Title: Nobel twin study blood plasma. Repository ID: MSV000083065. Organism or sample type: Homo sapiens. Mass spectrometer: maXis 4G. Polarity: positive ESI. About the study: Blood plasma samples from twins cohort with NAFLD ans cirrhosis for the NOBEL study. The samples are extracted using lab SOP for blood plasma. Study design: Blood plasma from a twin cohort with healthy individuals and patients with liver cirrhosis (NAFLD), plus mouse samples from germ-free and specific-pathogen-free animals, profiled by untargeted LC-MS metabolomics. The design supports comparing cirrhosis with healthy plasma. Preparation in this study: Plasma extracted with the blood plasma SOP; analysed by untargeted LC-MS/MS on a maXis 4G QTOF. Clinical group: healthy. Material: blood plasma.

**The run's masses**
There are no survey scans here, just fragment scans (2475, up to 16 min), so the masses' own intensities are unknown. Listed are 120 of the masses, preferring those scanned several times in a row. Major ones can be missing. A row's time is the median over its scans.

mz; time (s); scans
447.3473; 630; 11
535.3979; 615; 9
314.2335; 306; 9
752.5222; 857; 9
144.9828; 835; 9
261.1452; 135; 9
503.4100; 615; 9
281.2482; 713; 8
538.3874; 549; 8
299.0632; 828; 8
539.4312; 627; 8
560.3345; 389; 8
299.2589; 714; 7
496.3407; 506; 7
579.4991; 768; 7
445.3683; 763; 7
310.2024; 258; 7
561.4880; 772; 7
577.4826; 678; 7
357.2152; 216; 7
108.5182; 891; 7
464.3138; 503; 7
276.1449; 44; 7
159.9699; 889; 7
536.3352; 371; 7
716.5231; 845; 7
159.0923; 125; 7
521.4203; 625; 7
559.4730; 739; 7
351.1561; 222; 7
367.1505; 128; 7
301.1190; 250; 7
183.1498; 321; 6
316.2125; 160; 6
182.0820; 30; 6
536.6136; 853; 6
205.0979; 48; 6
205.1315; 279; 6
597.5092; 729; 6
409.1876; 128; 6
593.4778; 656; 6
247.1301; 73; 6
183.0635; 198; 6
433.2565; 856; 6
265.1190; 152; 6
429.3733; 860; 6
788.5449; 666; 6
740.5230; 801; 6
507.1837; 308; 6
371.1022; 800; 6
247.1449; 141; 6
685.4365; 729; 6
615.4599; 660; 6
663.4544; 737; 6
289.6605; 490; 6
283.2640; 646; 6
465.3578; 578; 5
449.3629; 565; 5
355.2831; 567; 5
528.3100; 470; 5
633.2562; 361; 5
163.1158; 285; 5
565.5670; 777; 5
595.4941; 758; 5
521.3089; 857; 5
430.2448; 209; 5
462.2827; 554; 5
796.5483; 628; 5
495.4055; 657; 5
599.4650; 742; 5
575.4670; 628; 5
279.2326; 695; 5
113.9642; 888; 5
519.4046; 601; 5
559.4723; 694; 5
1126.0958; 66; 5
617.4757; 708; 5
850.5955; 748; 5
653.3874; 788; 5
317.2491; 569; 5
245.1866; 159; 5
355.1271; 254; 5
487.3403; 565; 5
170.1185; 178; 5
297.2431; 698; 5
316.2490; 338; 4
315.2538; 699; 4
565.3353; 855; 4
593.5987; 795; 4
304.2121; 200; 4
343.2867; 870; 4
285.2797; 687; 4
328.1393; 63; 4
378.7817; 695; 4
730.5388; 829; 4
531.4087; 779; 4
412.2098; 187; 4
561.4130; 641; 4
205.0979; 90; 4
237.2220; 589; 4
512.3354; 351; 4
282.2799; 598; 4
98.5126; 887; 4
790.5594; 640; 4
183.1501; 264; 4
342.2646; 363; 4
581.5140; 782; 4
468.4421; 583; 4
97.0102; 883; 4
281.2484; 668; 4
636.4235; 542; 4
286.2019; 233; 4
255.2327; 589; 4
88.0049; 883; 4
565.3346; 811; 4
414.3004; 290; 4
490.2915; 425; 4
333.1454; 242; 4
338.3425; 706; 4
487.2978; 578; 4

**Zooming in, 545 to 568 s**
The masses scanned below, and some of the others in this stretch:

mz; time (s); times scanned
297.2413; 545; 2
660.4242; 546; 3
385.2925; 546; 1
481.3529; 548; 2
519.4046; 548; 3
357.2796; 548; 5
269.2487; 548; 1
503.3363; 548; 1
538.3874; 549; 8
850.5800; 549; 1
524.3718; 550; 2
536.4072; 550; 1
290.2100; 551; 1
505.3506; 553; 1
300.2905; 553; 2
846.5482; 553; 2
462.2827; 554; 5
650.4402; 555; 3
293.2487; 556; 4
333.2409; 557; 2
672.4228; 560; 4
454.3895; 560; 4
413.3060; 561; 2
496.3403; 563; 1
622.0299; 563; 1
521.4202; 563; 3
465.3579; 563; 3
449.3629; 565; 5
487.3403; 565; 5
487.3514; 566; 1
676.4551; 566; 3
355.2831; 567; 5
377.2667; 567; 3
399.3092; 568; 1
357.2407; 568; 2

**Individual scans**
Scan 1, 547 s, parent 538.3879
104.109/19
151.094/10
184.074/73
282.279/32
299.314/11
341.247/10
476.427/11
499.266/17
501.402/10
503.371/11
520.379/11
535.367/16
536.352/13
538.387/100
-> Likely formula C27H56NO7P ([M+H]+, ion C27H57NO7P+).

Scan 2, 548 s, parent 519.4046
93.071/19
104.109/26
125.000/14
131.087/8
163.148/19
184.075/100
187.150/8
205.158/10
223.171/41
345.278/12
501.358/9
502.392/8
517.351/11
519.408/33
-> Low-mass fragments fit 163.148 C12H19+, 93.071 C7H9+.

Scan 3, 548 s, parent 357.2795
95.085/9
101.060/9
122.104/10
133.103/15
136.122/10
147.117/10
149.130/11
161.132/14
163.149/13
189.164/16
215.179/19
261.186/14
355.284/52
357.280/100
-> Composition C24H37O2+; not identified further.

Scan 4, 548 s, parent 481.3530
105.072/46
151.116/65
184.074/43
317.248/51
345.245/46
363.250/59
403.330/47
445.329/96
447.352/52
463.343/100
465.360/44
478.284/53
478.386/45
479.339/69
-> Precursor loses H2O to 463.343.

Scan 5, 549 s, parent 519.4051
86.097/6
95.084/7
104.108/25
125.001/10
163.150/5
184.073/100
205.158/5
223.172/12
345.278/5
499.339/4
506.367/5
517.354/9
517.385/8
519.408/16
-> Low-mass fragments fit 104.108 C5H14NO+, 86.097 C5H12N+. Possible markers: 104.108 (choline).

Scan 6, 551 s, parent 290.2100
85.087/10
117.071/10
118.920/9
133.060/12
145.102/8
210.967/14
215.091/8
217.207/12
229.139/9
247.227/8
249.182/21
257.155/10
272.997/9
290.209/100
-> No annotation.

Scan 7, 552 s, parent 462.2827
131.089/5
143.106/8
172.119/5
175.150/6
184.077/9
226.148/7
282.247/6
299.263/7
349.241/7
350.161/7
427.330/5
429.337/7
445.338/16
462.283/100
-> Low-mass fragments fit 172.119 C6H14N5O+.

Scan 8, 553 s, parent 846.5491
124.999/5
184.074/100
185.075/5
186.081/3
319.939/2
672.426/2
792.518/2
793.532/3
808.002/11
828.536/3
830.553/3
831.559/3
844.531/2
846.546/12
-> Ion formula probably C44H81NO12P+.
Peak assignments: 184.074 C5H15NO4P+; 846.546 C44H81NO12P+ precursor

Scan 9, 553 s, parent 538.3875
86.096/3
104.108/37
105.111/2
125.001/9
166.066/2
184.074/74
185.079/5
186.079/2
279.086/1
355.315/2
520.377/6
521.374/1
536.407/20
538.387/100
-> LPC 19:0, C27H56NO7P, [M+H]+; lysophosphatidylcholine by its class-specific fragments.
Peak assignments: 104.108 C5H14NO+; 125.001 C2H6O4P+; 184.074 C5H15NO4P+; 520.377 C27H55NO6P+ (loss of H2O); 538.387 C27H57NO7P+ precursor

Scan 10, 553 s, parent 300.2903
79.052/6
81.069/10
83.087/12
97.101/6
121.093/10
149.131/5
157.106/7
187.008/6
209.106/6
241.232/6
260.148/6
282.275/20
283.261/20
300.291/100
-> Composition C18H38NO2+; not identified further.

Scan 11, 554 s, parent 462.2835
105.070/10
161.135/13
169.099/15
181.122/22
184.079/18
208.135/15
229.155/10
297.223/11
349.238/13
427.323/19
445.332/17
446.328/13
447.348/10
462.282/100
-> Ion formula probably C24H41NNaO6+.

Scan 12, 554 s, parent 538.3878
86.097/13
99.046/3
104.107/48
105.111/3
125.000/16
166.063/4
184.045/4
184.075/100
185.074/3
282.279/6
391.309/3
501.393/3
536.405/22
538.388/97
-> lysophosphatidylcholine; LPC 19:0; C27H56NO7P; [M+H]+.
Peak assignments: 86.097 C5H12N+; 104.107 C5H14NO+; 125.000 C2H6O4P+; 184.075 C5H15NO4P+; 282.279 C18H36NO+; 538.388 C27H57NO7P+ precursor

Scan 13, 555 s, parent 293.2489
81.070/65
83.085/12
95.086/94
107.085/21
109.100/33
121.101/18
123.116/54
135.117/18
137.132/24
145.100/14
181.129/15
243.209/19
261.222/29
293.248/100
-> Composition C19H33O2+; not identified further. A better scan would help confirm this.
Peak assignments: 81.070 C6H9+; 83.085 C6H11+; 95.086 C7H11+ (loss of C12H22O2); 107.085 C8H11+ (loss of C11H22O2); 135.117 C10H15+ (loss of C9H18O2); 261.222 C18H29O+ (loss of CH4O); 293.248 C19H33O2+ precursor

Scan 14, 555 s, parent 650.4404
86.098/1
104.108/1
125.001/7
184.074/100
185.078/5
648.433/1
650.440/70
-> A weak lead: PC 25:1;O, C33H64NO9P, [M+H]+.
Peak assignments: 125.001 C2H6O4P+; 184.074 C5H15NO4P+; 650.440 C33H65NO9P+ precursor

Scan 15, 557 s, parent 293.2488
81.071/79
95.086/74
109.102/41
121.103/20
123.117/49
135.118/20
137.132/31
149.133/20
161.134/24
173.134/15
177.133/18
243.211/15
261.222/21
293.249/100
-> A weak lead: FA 18:3 methyl ester, C19H32O2, [M+H]+.
Peak assignments: 81.071 C6H9+; 95.086 C7H11+ (loss of C12H22O2); 109.102 C8H13+ (loss of C11H20O2); 123.117 C9H15+ (loss of C10H18O2); 135.118 C10H15+ (loss of C9H18O2); 149.133 C11H17+ (loss of C8H16O2); 243.211 C18H27+; 261.222 C18H29O+ (loss of CH4O); 293.249 C19H33O2+ precursor

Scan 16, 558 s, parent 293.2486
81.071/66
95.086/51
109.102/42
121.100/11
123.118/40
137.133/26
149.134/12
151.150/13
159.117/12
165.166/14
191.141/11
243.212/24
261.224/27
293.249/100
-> A weak lead: FA 18:3 methyl ester, C19H32O2, [M+H]+.
Peak assignments: 81.071 C6H9+; 95.086 C7H11+ (loss of C12H22O2); 109.102 C8H13+ (loss of C11H20O2); 123.118 C9H15+ (loss of C10H18O2); 137.133 C10H17+ (loss of C9H16O2); 151.150 C11H19+ (loss of C8H14O2); 159.117 C12H15+; 243.212 C18H27+; 261.224 C18H29O+ (loss of CH4O); 293.249 C19H33O2+ precursor

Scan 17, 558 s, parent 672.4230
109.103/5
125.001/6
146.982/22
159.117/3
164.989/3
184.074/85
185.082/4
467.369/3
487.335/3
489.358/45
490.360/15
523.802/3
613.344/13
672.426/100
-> Elutes with scan 14, and the two masses fit one molecule, C33H64NO9P, as [M+H]+ there and [M+Na]+ here. So this ion is probably C33H64NNaO9P+.
Peak assignments: 146.982 C2H5NaO4P+; 185.082 C9H13O4+; 672.426 C33H64NNaO9P+ precursor

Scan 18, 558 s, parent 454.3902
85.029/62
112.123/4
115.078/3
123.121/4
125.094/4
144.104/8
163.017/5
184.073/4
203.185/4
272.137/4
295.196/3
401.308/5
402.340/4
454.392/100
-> Fragments are those of a acylcarnitine. Mass fits CAR 20:1, C27H51NO4, as [M+H]+. The chain is known only by its carbons and double bonds.
Peak assignments: 85.029 C4H5O2+; 402.340 C26H44NO2+; 454.392 C27H52NO4+ precursor

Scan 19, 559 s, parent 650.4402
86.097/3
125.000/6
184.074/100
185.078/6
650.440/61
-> A weak lead: PC 25:1;O, C33H64NO9P, [M+H]+.
Peak assignments: 125.000 C2H6O4P+; 184.074 C5H15NO4P+; 650.440 C33H65NO9P+ precursor

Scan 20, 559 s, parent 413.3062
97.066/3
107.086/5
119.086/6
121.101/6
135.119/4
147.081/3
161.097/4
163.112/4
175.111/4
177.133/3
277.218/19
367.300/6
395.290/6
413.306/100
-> Composition C27H41O3+; not identified further.
Peak assignments: 107.086 C8H11+; 119.086 C9H11+; 121.101 C9H13+; 147.081 C10H11O+; 161.097 C11H13O+; 163.112 C11H15O+; 277.218 C18H29O2+ (loss of C9H12O); 367.300 C26H39O+ (loss of CH2O2); 413.306 C27H41O3+ precursor
Chance of each structure for C27H40O3 [M+H]+: Calcipotriol, C=C1C(=CC=C2CCCC3(C)C2CCC3C(C)C=CC(O)C2CC2)CC(O)CC1O (0.34); CC(CCCC(C)C1CCC2C3=CCC4=CC(=O)CCC4(C)C3CCC21C)C(=O)O (0.09); CC(CC#CC(C)(C)O)C1CCC2C3C(=O)C=C4CC(O)CCC4(C)C3CCC12C (0.08); C=C1C(=CC=C2CCCC3(C)C2CCC3C(C)C=C=CC(C)(C)O)CC(O)CC1O (0.05); not listed (0.44)

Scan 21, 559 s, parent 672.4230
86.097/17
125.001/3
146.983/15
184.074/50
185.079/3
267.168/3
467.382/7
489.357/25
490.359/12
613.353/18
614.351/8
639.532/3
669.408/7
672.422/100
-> Appears at about the same time as scan 14, and together they fit one molecule, C33H64NO9P, as [M+H]+ there and [M+Na]+ here. That would make the ion C33H64NNaO9P+.
Peak assignments: 86.097 C5H12N+; 146.983 C2H5NaO4P+; 613.353 C30H55NaO9P+ (loss of C3H9N); 672.422 C33H64NNaO9P+ precursor

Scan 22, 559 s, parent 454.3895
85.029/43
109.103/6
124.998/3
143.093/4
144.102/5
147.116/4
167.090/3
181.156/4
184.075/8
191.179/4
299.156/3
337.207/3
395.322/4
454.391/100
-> Composition C27H52NO4+; not identified further.
Peak assignments: 85.029 C4H5O2+; 144.102 C7H14NO2+; 454.391 C27H52NO4+ precursor

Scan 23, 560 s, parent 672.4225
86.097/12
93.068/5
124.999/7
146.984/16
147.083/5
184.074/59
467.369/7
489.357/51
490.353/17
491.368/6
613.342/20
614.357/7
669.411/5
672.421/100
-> Comes out with scan 14, and the two masses fit one molecule, C33H64NO9P, as [M+H]+ there and [M+Na]+ here. That would make the ion C33H64NNaO9P+.
Peak assignments: 86.097 C5H12N+; 146.984 C4H4O4P+; 467.369 C28H52O3P+; 490.353 C27H49NNaO5+ (loss of C6H15O4P); 491.368 C30H52O3P+; 672.421 C33H64NNaO9P+ precursor

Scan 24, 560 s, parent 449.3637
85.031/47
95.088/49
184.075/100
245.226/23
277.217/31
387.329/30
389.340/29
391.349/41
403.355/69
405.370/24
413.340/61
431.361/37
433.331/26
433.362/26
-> Unknown.

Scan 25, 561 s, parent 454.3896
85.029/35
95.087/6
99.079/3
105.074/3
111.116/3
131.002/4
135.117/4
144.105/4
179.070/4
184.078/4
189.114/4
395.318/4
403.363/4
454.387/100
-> Precursor loses C3H9N to 395.318. Tentative formulas, best first: C27H52NO4+ 0.66. Top candidate: [M+H]+ of C27H51NO4. If C27H52NO4+: fragment formulas: 395.318 C24H43O4+, 189.114 C9H17O4+, 179.070 C10H11O3+, 135.117 C10H15+, 95.087 C7H11+, 85.029 C4H5O2+. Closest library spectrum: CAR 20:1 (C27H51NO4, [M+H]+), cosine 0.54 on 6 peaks; too weak to name it.

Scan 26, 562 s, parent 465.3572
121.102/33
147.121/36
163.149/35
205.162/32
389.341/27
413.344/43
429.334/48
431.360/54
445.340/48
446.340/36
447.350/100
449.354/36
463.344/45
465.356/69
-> Precursor loses H2O to 447.350. Low-mass fragments fit 163.149 C12H19+, 121.102 C9H13+.

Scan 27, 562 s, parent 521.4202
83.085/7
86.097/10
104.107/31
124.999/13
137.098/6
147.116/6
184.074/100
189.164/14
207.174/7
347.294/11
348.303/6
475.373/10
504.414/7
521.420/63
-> Low-mass fragments fit 104.107 C5H14NO+, 86.097 C5H12N+, 83.085 C6H11+. Possible markers: 104.107 (choline).

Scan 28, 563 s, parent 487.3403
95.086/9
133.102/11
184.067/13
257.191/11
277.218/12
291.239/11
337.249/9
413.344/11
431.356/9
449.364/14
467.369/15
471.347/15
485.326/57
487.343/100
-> Ion formula probably C30H47O5+. A better scan would help confirm this.

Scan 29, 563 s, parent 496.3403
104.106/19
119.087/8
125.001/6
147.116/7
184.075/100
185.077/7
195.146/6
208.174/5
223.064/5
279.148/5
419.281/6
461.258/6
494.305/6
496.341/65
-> Fragments are those of a lysophosphatidylcholine. Mass fits LPC 16:0, C24H50NO7P, as [M+H]+. The spectrum gives chain length, not branching or attachment site.
Peak assignments: 119.087 C9H11+; 184.075 C5H15NO4P+; 496.341 C24H51NO7P+ precursor

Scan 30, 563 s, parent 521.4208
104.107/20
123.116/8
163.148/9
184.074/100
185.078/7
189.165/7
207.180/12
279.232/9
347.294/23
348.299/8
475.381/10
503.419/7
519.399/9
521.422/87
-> Precursor loses C2H6O to 475.381. Low-mass fragments fit 104.107 C5H14NO+. Possible markers: 104.107 (choline).

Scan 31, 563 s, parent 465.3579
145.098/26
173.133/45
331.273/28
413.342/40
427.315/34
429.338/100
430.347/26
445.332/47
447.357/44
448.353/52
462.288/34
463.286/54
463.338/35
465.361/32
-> Ion formula probably C28H49O5+.

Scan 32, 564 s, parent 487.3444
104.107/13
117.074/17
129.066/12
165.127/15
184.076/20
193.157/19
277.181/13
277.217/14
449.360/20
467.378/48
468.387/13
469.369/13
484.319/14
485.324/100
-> Low-mass fragments fit 129.066 C5H9N2O2+, 104.107 C5H14NO+.

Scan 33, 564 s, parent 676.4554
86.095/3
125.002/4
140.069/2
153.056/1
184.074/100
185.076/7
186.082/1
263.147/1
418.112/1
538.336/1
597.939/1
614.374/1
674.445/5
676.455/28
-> Likely formula C35H66NO9P ([M+H]+, ion C35H67NO9P+).
Peak assignments: 184.074 C5H15NO4P+; 676.455 C35H67NO9P+ precursor

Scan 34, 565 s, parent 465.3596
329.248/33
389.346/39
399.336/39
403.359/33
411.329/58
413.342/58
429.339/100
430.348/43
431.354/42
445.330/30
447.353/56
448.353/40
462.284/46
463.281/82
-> Ion formula probably C28H49O5+.

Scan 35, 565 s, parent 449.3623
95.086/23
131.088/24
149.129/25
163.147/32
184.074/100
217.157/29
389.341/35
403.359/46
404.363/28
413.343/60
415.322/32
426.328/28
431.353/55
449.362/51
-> Precursor loses H2O to 431.353, 2 H2O to 413.343, CH2O2 to 403.359, C2H4O2 to 389.341. Low-mass fragments fit 149.129 C6H17N2O2+, 95.086 C7H11+.

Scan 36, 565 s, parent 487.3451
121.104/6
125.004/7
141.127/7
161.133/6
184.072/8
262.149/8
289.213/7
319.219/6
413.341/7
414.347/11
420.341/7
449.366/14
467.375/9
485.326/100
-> Ion formula probably C30H47O5+. A better scan would help confirm this.

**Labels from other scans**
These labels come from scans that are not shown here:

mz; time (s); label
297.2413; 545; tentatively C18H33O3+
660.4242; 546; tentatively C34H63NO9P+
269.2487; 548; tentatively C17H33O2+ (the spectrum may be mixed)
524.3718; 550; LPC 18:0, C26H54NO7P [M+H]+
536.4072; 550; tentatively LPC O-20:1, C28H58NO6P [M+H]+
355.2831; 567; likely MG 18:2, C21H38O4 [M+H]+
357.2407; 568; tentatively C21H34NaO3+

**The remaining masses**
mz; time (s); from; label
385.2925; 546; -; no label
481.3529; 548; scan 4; no label
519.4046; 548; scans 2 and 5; no label
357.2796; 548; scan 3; probably C24H37O2+
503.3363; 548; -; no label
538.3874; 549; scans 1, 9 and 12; LPC 19:0, C27H56NO7P [M+H]+
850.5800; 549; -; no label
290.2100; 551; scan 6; no label
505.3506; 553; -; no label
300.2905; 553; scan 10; probably C18H38NO2+
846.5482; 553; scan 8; tentatively C44H81NO12P+
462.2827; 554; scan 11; tentatively C24H41NNaO6+
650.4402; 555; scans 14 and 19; tentatively PC 25:1;O, C33H64NO9P [M+H]+
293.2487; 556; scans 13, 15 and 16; tentatively FA 18:3 methyl ester, C19H32O2 [M+H]+
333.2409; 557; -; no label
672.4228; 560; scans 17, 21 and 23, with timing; probably [M+Na]+ of the molecule that gives 650.4402 (tentatively PC 25:1;O)
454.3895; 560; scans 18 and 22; CAR 20:1, C27H51NO4 [M+H]+
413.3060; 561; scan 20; C27H41O3+
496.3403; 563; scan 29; LPC 16:0, C24H50NO7P [M+H]+
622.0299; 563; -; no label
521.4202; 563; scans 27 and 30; no label
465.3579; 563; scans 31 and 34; tentatively C28H49O5+
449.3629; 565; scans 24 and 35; no label
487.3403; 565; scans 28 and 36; tentatively C30H47O5+
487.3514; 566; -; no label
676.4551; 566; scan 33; probably C35H66NO9P [M+H]+
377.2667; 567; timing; probably [M+Na]+ of the molecule that gives 355.2831 (likely MG 18:2)
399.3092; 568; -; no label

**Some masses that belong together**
- At 555 s, 2 masses probably come from one molecule, tentatively PC 25:1;O (C33H64NO9P): 650.4402 [M+H]+ and 672.4228 [M+Na]+.
- At 567 s, 2 masses probably come from one molecule, likely MG 18:2 (C21H38O4): 355.2831 [M+H]+ and 377.2667 [M+Na]+.